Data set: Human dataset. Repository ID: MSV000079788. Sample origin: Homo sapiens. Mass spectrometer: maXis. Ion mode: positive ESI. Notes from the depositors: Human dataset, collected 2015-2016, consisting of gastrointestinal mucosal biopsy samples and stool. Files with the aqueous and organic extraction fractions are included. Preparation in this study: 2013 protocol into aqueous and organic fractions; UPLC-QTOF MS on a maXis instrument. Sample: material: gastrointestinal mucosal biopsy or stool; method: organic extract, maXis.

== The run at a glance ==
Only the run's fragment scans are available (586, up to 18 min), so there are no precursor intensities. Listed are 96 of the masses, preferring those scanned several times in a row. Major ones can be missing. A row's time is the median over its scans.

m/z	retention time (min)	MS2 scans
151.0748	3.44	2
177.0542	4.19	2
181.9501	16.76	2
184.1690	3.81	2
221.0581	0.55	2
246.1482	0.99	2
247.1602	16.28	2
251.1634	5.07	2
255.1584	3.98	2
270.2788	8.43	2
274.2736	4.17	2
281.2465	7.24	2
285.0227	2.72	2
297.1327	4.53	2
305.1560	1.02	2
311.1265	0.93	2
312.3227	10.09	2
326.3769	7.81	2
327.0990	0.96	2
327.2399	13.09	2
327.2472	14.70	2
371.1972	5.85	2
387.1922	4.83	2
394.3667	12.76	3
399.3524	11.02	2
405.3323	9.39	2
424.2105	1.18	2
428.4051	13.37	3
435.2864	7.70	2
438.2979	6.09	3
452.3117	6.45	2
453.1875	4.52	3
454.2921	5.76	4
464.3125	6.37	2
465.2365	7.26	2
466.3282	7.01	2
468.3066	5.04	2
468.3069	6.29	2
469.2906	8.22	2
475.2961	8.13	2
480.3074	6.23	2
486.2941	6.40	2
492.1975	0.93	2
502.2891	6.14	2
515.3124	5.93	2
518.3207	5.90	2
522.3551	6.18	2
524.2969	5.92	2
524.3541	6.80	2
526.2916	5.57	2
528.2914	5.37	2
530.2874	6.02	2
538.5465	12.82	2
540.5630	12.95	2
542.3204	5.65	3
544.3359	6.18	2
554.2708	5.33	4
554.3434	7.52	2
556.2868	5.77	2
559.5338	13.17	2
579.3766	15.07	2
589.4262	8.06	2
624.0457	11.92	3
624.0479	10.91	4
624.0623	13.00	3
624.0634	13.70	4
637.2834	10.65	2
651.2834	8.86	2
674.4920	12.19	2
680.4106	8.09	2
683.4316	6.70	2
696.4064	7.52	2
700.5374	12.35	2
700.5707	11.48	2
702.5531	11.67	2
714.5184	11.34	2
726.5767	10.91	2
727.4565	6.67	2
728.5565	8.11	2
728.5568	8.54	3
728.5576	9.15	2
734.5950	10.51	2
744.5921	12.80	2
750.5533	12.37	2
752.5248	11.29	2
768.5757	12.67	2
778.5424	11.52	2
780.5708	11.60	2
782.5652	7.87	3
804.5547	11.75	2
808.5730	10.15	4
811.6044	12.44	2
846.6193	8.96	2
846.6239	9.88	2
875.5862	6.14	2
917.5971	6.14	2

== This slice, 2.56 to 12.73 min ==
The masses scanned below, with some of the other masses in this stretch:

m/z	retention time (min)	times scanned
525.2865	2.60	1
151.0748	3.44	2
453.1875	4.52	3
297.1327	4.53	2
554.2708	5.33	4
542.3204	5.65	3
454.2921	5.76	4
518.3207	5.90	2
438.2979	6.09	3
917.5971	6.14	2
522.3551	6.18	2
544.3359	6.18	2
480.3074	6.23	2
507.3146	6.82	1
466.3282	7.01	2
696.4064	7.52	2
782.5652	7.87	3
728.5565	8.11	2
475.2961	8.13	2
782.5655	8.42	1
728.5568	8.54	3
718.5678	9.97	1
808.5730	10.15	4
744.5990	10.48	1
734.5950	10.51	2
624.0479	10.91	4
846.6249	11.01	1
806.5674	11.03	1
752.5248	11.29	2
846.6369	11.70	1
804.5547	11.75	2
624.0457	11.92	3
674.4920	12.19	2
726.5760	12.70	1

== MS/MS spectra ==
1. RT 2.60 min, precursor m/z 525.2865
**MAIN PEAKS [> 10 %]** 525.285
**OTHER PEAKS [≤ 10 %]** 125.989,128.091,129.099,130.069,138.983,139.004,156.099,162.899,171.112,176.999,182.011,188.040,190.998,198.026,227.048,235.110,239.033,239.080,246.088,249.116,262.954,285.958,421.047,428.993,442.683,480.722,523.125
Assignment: Ion formula probably C22H46NaO12+. Another ion of the same compound would help confirm this.

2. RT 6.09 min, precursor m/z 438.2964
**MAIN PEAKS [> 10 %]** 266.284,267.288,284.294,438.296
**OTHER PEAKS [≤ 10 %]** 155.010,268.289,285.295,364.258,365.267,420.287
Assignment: [M+H]+ of C21H44NO6P. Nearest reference: LPE O-16:1; the fit is partial.
Peak assignments: 155.010: C3H8O5P+; 266.284: C18H36N+; 284.294: C18H38NO+; 364.258: C18H39NO4P+; 420.287: C21H43NO5P+; 438.296: precursor

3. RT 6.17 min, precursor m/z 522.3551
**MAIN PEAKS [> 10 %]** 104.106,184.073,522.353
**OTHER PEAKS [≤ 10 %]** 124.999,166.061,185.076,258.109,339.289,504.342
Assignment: [M+H]+ of LPC 18:1, C26H52NO7P (rule-based lipid annotation).
Peak assignments: 104.106: C5H14NO+; 124.999: C2H6O4P+; 339.289: C21H39O3+; 522.353: precursor

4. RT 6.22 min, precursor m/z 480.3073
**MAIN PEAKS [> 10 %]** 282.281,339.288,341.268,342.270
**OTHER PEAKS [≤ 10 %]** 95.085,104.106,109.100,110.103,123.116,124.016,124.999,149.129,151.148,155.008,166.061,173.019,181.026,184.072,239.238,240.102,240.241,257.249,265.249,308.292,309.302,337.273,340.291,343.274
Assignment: Ion formula C23H47NO7P+; adduct and structure open.
Peak assignments: 109.100: C8H13+; 124.999: C2H6O4P+; 166.061: C5H13NO3P+; 181.026: C5H10O5P+; 239.238: C16H31O+; 308.292: C20H38NO+; 339.288: C21H39O3+; 341.268: C20H37O4+

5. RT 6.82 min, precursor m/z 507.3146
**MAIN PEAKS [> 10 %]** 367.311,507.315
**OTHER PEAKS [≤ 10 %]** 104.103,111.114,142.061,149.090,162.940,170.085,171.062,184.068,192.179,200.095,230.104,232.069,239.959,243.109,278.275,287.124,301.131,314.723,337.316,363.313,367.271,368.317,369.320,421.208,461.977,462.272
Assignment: Ion formula probably C26H43N4O6+. The call may need more than this one scan.
Peak assignments: 142.061: C5H8N3O2+; 149.090: C5H13N2O3+; 171.062: C3H11N2O6+; 243.109: C9H15N4O4+; 287.124: C12H19N2O6+; 363.313: C21H39N4O+; 367.311: C25H39N2+; 421.208: C20H29N4O6+; 507.315: precursor

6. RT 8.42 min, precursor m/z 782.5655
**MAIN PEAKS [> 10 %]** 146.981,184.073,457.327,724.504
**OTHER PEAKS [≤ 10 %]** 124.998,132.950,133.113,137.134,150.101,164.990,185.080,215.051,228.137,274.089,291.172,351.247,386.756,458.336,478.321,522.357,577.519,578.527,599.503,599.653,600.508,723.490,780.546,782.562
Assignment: Ion formula probably C44H81NO8P+. Class: Glycerophospholipids.
Peak assignments: 124.998: C2H6O4P+; 458.336: C25H49NO4P+; 577.519: C37H69O4+; 599.503: C39H67O4+; 723.490: C41H72O8P+; 782.562: precursor

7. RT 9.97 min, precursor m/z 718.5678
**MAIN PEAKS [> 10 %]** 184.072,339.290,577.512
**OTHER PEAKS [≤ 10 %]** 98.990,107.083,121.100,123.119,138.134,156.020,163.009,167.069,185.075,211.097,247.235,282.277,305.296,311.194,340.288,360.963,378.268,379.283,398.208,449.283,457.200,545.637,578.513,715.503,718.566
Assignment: Likely the lipid PC O-32:1 (C40H80NO7P, [M+H]+).
Peak assignments: 167.069: C9H11O3+; 211.097: C11H15O4+; 282.277: C18H36NO+; 339.290: C21H39O3+; 379.283: C23H39O4+; 718.566: precursor

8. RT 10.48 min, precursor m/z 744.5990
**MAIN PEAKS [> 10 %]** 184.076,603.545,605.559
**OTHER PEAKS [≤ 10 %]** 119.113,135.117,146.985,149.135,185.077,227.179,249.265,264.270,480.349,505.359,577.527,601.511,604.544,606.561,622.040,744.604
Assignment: Likely formula C41H79N2O6P ([M+NH4]+, ion C41H83N3O6P+).

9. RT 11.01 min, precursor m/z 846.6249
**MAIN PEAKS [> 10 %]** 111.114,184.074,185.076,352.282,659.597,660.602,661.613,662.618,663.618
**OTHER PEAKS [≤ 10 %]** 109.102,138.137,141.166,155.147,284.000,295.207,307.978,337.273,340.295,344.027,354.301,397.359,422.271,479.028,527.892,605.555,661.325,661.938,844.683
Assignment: Likely formula C46H88NO10P ([M+H]+, ion C46H89NO10P+).
Peak assignments: 295.207: C21H27O+; 337.273: C21H37O3+; 352.282: C21H38NO3+; 354.301: C21H40NO3+; 659.597: C43H79O4+; 660.602: C39H83NO4P+; 661.613: C43H81O4+

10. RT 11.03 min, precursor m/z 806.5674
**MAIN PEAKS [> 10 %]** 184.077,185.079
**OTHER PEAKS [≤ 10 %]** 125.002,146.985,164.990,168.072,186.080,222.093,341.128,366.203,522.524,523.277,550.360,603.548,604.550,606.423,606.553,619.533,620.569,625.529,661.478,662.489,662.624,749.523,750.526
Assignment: Likely formula C46H80NO8P ([M+H]+, ion C46H81NO8P+).
Peak assignments: 222.093: C15H12NO+; 341.128: C20H22O3P+

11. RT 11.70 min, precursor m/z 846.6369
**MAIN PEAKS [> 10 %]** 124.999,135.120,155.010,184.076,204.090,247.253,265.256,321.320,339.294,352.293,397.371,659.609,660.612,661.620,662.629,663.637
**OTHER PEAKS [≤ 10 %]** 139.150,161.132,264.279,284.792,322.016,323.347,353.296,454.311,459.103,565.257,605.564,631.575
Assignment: Low-mass fragments fit 161.132 C12H17+.

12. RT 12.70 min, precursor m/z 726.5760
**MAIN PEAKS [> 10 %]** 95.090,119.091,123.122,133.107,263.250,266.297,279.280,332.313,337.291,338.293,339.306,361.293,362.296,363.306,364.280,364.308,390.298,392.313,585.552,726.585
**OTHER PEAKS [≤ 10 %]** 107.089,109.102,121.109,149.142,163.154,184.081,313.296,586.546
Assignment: Ion formula probably C42H81NO6P+. Another ion of the same compound would help confirm this.
Peak assignments: 332.313: C19H42NO3+; 339.306: C25H39+; 390.298: C24H40NO3+; 392.313: C24H42NO3+; 726.585: precursor

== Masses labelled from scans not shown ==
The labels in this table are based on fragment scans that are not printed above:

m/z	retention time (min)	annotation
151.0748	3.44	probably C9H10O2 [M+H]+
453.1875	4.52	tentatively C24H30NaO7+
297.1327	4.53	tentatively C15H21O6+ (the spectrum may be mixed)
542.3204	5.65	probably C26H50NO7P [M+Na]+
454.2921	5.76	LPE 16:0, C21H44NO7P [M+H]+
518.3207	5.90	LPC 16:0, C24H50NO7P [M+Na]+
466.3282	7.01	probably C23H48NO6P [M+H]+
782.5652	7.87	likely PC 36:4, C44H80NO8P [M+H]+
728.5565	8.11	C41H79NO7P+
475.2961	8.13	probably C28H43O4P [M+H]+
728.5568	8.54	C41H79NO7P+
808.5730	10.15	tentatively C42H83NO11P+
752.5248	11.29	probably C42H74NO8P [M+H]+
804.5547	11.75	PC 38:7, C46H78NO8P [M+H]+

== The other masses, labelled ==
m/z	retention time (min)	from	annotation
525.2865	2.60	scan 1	tentatively C22H46NaO12+
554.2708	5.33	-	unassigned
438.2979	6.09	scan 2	tentatively LPE O-16:1 or an isomer, C21H44NO6P [M+H]+
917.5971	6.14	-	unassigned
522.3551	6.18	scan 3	LPC 18:1, C26H52NO7P [M+H]+
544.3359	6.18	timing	probably [M+Na]+ of the molecule that gives 522.3551 (LPC 18:1)
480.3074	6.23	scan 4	C23H47NO7P+
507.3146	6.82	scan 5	tentatively C26H43N4O6+
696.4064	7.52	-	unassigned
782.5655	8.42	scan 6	tentatively C44H81NO8P+
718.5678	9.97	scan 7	likely PC O-32:1, C40H80NO7P [M+H]+
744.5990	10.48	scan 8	probably C41H79N2O6P [M+NH4]+
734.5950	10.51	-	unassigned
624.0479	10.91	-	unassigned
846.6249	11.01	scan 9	probably C46H88NO10P [M+H]+
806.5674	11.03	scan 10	probably C46H80NO8P [M+H]+
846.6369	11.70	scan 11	unassigned
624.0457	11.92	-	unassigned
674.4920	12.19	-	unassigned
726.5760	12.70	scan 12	tentatively C42H81NO6P+

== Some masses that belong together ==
- At 6.18 min, 2 masses probably come from one molecule, LPC 18:1 (C26H52NO7P): 522.3551 [M+H]+ and 544.3359 [M+Na]+.